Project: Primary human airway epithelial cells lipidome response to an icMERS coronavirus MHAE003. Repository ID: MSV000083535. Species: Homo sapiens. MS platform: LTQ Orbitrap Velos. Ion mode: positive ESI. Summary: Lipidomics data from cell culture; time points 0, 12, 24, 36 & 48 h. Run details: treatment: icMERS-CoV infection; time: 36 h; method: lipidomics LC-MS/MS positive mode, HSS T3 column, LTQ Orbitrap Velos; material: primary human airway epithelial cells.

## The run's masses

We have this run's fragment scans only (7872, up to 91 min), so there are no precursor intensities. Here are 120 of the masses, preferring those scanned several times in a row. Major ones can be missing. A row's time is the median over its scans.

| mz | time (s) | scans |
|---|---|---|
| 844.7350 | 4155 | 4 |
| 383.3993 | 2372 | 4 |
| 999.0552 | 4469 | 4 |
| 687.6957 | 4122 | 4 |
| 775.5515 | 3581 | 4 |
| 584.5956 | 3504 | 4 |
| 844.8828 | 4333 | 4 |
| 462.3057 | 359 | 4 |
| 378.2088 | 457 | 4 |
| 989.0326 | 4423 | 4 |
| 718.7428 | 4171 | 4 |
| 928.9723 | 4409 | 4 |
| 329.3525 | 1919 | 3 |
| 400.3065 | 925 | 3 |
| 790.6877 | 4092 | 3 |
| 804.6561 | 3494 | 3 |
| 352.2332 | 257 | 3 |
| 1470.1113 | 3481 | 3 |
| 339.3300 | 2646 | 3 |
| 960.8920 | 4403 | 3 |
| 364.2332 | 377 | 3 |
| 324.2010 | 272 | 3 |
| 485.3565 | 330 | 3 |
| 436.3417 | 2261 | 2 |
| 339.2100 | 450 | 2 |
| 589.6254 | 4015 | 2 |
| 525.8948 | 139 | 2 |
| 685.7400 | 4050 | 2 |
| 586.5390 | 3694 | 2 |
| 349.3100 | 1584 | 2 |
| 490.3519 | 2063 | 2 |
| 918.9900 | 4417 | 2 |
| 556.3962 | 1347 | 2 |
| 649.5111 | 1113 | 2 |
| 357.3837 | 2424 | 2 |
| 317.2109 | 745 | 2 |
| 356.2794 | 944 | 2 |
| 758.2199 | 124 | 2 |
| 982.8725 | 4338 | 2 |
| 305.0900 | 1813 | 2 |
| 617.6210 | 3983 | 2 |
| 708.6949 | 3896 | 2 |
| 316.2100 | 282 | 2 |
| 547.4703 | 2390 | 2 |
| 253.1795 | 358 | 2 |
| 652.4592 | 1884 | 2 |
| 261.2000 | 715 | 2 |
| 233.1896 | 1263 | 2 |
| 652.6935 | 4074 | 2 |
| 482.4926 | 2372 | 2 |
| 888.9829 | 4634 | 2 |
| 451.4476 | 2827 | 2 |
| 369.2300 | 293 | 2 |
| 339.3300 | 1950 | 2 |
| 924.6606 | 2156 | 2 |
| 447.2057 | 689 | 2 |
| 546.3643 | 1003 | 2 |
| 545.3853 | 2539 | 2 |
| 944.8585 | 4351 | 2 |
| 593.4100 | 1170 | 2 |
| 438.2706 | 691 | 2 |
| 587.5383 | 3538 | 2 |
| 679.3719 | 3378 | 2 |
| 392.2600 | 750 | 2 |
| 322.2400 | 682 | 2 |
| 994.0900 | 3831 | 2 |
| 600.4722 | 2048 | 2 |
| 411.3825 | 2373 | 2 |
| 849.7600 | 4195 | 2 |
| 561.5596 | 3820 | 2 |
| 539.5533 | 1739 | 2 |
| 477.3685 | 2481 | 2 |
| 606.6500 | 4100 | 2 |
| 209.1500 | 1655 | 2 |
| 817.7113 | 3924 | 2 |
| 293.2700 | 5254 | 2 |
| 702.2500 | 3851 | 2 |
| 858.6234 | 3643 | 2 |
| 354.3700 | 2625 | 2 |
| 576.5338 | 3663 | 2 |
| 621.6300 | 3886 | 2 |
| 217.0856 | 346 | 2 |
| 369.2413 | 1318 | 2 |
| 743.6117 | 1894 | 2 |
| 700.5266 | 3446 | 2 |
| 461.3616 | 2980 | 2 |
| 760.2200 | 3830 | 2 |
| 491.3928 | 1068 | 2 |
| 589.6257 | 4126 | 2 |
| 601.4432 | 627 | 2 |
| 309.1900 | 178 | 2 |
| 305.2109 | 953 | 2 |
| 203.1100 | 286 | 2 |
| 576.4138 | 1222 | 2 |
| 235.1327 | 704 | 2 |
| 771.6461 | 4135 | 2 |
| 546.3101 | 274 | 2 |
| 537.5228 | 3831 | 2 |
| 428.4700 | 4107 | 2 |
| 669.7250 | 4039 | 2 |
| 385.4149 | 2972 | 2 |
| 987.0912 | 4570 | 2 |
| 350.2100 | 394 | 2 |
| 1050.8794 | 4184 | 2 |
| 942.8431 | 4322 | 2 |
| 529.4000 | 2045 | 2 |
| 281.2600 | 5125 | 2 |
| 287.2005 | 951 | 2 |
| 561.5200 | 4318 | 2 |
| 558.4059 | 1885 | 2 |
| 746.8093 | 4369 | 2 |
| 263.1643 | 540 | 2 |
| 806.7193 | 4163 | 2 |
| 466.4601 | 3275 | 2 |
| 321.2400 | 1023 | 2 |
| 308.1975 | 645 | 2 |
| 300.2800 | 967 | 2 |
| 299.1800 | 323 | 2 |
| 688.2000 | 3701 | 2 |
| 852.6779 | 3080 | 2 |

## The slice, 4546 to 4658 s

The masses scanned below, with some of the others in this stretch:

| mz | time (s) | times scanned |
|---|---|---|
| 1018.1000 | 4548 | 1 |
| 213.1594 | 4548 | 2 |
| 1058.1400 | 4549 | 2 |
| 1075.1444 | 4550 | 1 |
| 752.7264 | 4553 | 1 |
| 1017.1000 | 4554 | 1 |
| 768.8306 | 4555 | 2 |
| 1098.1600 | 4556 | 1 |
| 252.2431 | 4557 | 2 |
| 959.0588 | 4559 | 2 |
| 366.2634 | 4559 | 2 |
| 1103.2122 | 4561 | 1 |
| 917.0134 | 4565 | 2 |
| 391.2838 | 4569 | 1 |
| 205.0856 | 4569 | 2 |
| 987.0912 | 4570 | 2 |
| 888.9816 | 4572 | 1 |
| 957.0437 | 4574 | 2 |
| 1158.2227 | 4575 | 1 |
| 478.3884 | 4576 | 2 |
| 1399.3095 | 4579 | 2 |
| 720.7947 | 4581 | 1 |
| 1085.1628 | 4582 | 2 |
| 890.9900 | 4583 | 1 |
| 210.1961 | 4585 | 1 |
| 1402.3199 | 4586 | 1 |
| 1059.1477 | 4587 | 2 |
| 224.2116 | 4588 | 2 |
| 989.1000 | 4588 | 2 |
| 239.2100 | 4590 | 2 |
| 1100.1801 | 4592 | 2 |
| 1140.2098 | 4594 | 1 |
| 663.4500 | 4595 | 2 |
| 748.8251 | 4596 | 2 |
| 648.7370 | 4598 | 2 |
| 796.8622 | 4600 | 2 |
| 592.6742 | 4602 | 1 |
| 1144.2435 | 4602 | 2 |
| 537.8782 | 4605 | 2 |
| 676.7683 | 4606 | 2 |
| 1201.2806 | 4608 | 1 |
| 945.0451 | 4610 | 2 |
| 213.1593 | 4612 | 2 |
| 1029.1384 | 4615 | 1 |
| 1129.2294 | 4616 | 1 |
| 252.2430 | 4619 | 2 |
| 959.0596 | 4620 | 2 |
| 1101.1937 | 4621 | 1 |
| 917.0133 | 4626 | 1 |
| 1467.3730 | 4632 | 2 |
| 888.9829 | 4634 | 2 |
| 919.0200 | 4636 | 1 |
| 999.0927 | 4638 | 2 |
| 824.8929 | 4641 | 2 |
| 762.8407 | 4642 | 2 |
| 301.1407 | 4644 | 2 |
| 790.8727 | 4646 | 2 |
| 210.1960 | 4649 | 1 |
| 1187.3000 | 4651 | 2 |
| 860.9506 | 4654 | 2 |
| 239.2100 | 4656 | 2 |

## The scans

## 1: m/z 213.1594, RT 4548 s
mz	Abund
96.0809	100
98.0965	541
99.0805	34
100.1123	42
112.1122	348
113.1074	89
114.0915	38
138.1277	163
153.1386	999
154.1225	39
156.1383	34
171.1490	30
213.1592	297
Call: C11H21N2O2+; most likely C11H20N2O2 as [M+H]+. No structure assigned.
Peaks:
96.0809 C6H10N+
98.0965 C6H12N+
100.1123 C6H14N+
112.1122 C7H14N+
113.1074 C6H13N2+
138.1277 C9H16N+
153.1386 C9H17N2+
213.1592 C11H21N2O2+ (precursor)

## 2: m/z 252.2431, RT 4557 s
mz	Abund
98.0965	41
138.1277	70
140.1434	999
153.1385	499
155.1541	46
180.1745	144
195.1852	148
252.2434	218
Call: C15H30N3+; most likely C15H29N3 as [M+H]+. No structure assigned.
Peaks:
98.0965 C6H12N+
138.1277 C9H16N+
140.1434 C9H18N+
153.1385 C9H17N2+
155.1541 C9H19N2+
180.1745 C12H22N+
195.1852 C12H23N2+
252.2434 C15H30N3+ (precursor)

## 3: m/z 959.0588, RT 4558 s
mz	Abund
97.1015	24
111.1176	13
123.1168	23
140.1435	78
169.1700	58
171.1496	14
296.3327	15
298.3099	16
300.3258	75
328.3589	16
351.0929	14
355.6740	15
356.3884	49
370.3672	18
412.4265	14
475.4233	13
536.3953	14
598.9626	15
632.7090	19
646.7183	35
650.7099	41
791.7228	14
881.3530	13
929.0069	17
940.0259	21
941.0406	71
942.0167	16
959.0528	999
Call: By mass alone: 171.1496 C9H19N2O+, 169.1700 C10H21N2+, 140.1435 C9H18N+, 123.1168 C9H15+, 111.1176 C8H15+, 97.1015 C7H13+.

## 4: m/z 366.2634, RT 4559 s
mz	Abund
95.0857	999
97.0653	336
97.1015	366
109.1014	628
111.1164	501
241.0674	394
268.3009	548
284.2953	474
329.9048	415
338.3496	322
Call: Tentative composition C21H36NO4+.
Peaks:
95.0857 C7H11+
97.0653 C6H9O+
97.1015 C7H13+
109.1014 C8H13+
111.1164 C8H15+

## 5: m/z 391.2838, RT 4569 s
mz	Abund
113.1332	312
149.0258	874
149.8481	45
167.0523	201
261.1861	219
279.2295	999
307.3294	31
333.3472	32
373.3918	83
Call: Composition C24H39O4+; not identified further.

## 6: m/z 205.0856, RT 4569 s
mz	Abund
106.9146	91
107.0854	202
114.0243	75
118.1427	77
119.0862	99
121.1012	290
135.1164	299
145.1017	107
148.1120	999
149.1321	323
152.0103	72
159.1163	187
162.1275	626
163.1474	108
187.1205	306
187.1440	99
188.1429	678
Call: Tentative composition C12H13O3+. A better scan would help confirm this.

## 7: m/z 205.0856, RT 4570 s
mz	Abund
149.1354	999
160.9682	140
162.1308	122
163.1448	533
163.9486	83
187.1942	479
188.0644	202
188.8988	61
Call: Tentative composition C12H13O3+. A better scan would help confirm this. Some main peaks are unassigned, so the spectrum may be mixed.

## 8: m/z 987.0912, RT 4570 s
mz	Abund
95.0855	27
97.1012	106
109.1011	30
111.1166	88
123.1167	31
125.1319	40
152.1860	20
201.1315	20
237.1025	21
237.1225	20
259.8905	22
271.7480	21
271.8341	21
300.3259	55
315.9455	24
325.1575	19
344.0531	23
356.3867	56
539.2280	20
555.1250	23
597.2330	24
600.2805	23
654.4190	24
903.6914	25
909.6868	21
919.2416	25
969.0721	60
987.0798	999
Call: By mass alone: 125.1319 C9H17+, 123.1167 C9H15+, 111.1166 C8H15+, 109.1011 C8H13+, 97.1012 C7H13+, 95.0855 C7H11+.

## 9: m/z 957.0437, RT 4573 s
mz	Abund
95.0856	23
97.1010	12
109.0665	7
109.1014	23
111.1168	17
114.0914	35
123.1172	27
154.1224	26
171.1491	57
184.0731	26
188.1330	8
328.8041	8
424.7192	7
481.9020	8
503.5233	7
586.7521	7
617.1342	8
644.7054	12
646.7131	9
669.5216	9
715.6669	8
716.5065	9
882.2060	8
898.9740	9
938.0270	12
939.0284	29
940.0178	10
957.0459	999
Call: Neutral losses: NH3 to 940.0178. By mass alone: 123.1172 C9H15+, 111.1168 C8H15+, 109.1014 C8H13+, 97.1010 C7H13+, 95.0856 C7H11+.

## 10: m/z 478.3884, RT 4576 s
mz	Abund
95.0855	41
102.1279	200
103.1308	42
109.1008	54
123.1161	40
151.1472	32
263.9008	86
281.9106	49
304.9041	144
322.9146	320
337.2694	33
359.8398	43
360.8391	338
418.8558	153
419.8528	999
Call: By mass alone: 109.1008 C8H13+, 102.1279 C6H16N+.

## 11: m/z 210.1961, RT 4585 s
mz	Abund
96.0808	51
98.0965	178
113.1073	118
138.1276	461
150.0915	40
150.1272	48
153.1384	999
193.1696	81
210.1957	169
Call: C12H24N3+; most likely C12H23N3 as [M+H]+. No structure assigned.
Peaks:
96.0808 C6H10N+
98.0965 C6H12N+
113.1073 C6H13N2+
138.1276 C9H16N+
150.1272 C10H16N+
153.1384 C9H17N2+
193.1696 C12H21N2+
210.1957 C12H24N3+ (precursor)

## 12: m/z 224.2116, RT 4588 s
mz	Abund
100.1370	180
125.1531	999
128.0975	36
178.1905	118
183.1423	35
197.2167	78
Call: Composition C13H26N3+; not identified further. A better scan would help confirm this. Some main peaks are unassigned, so the spectrum may be mixed.

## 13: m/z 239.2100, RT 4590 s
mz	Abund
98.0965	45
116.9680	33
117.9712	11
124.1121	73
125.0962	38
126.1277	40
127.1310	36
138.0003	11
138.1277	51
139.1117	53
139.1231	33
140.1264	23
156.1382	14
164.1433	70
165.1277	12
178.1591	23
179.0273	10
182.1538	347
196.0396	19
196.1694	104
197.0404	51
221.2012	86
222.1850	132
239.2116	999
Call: Composition C14H27N2O+; not identified further.
Peaks:
98.0965 C6H12N+
124.1121 C8H14N+
125.0962 C8H13O+
126.1277 C8H16N+
138.1277 C9H16N+
139.1117 C9H15O+
139.1231 C8H15N2+
156.1382 C9H18NO+
164.1433 C11H18N+
178.1591 C12H20N+
182.1538 C11H20NO+
196.1694 C12H22NO+
221.2012 C14H25N2+
222.1850 C14H24NO+
239.2116 C14H27N2O+ (precursor)

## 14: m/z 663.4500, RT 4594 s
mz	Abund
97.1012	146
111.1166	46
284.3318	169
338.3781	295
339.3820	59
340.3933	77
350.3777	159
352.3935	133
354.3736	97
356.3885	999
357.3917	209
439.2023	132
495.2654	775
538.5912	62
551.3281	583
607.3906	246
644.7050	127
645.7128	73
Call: Composition C42H64O4P+; not identified further. A better scan would help confirm this.

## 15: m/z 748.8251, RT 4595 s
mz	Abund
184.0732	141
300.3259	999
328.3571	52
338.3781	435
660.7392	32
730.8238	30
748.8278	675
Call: Ranked ion formulas (unconfirmed): C51H106NO+ 0.88. If C51H106NO+: fragments: 338.3781 C23H48N+, 328.3571 C21H46NO+, 300.3259 C19H42NO+.

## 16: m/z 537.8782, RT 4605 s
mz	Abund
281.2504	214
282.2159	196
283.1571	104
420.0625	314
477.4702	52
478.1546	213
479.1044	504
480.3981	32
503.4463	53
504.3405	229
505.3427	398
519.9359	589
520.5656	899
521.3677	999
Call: Reads as inorganic or metal-containing ion. A better scan would help confirm this.

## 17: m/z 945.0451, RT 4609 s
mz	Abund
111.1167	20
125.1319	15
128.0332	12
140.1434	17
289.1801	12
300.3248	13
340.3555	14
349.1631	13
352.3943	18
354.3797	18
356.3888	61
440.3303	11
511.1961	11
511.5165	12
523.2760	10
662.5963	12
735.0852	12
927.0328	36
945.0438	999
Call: Neutral losses: H2O to 927.0328. By mass alone: 140.1434 C9H18N+, 125.1319 C9H17+, 111.1167 C8H15+.

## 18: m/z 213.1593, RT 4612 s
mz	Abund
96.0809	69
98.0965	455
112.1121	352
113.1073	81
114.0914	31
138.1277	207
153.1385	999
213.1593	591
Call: C11H21N2O2+; most likely C11H20N2O2 as [M+H]+. No structure assigned.
Peaks:
96.0809 C6H10N+
98.0965 C6H12N+
112.1121 C7H14N+
113.1073 C6H13N2+
138.1277 C9H16N+
153.1385 C9H17N2+
213.1593 C11H21N2O2+ (precursor)

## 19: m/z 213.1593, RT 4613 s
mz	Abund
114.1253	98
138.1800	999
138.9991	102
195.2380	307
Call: Composition C11H21N2O2+; not identified further. A better scan would help confirm this. Some main peaks are unassigned, so the spectrum may be mixed.

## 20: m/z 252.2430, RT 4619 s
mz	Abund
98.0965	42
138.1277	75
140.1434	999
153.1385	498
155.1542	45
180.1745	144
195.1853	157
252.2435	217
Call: C15H30N3+; most likely C15H29N3 as [M+H]+. No structure assigned.
Peaks:
98.0965 C6H12N+
138.1277 C9H16N+
140.1434 C9H18N+
153.1385 C9H17N2+
155.1542 C9H19N2+
180.1745 C12H22N+
195.1853 C12H23N2+
252.2435 C15H30N3+ (precursor)

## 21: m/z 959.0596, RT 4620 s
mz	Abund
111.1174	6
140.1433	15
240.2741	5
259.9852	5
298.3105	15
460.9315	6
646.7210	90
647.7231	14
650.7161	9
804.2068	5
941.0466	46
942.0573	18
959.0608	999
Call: Neutral losses: H2O to 941.0466. By mass alone: 140.1433 C9H18N+, 111.1174 C8H15+.

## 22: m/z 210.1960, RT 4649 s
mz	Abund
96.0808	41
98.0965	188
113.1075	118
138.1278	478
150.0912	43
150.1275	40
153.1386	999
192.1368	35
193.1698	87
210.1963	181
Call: C12H24N3+; most likely C12H23N3 as [M+H]+. No structure assigned.
Peaks:
96.0808 C6H10N+
98.0965 C6H12N+
113.1075 C6H13N2+
138.1278 C9H16N+
150.1275 C10H16N+
153.1386 C9H17N2+
193.1698 C12H21N2+
210.1963 C12H24N3+ (precursor)

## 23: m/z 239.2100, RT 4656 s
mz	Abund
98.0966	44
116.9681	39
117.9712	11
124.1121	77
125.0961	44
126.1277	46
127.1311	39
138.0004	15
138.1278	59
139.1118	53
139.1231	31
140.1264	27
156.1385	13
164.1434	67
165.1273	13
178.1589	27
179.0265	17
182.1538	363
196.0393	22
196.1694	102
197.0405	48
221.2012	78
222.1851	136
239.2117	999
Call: Composition C14H27N2O+; not identified further.
Peaks:
98.0966 C6H12N+
124.1121 C8H14N+
125.0961 C8H13O+
126.1277 C8H16N+
138.1278 C9H16N+
139.1118 C9H15O+
139.1231 C8H15N2+
164.1434 C11H18N+
178.1589 C12H20N+
182.1538 C11H20NO+
196.1694 C12H22NO+
221.2012 C14H25N2+
222.1851 C14H24NO+
239.2117 C14H27N2O+ (precursor)

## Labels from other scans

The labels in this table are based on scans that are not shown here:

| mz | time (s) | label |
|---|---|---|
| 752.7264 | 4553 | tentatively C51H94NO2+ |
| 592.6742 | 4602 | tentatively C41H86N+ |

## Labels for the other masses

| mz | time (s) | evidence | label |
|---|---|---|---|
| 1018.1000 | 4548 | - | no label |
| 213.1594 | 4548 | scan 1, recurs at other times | probably C11H20N2O2 [M+H]+ (perhaps background, or a peak's tail) |
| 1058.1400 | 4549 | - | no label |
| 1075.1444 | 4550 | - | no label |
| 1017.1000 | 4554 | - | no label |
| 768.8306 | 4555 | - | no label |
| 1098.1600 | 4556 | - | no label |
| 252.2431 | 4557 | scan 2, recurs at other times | probably C15H29N3 [M+H]+ (perhaps background, or a peak's tail) |
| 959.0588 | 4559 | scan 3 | no label |
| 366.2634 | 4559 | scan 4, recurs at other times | tentatively C21H36NO4+ (perhaps background, or a peak's tail) |
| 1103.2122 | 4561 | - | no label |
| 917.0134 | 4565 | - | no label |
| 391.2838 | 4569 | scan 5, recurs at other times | probably C24H39O4+ (perhaps background, or a peak's tail) |
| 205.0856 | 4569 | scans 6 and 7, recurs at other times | tentatively C12H13O3+ (perhaps background, or a peak's tail) |
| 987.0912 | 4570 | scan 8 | no label |
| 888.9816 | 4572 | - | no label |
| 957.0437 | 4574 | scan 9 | no label |
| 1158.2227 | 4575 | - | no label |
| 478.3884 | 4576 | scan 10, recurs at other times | no label (perhaps background, or a peak's tail) |
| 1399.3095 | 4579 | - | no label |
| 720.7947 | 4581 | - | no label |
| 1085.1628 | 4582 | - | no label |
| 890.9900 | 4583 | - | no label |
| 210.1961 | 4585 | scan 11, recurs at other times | probably C12H23N3 [M+H]+ (perhaps background, or a peak's tail) |
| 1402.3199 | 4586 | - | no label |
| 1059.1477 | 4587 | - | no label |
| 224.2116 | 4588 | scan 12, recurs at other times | probably C13H26N3+ (the spectrum may be mixed) (perhaps background, or a peak's tail) |
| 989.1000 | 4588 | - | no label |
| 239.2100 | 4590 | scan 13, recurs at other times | C14H27N2O+ (perhaps background, or a peak's tail) |
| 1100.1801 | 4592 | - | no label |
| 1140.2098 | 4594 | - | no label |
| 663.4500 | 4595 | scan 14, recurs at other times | probably C42H64O4P+ (perhaps background, or a peak's tail) |
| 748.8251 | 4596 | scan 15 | no label |
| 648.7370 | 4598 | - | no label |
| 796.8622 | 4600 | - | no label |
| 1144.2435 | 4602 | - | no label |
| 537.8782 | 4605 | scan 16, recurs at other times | probably an inorganic or metal-containing ion (perhaps background, or a peak's tail) |
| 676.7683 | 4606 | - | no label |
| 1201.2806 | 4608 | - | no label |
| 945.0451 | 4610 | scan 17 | no label |
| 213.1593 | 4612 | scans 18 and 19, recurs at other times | probably C11H20N2O2 [M+H]+ (perhaps background, or a peak's tail) |
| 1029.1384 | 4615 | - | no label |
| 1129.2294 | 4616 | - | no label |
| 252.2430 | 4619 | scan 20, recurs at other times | probably C15H29N3 [M+H]+ (perhaps background, or a peak's tail) |
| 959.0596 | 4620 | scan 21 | no label |
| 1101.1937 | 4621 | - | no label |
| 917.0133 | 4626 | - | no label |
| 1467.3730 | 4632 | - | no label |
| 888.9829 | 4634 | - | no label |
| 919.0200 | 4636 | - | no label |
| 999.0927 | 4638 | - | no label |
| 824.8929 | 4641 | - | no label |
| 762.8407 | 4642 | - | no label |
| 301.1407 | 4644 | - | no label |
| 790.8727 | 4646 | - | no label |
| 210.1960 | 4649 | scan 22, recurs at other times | probably C12H23N3 [M+H]+ (perhaps background, or a peak's tail) |
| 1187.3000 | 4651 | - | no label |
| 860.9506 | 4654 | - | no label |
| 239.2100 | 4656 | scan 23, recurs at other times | C14H27N2O+ (perhaps background, or a peak's tail) |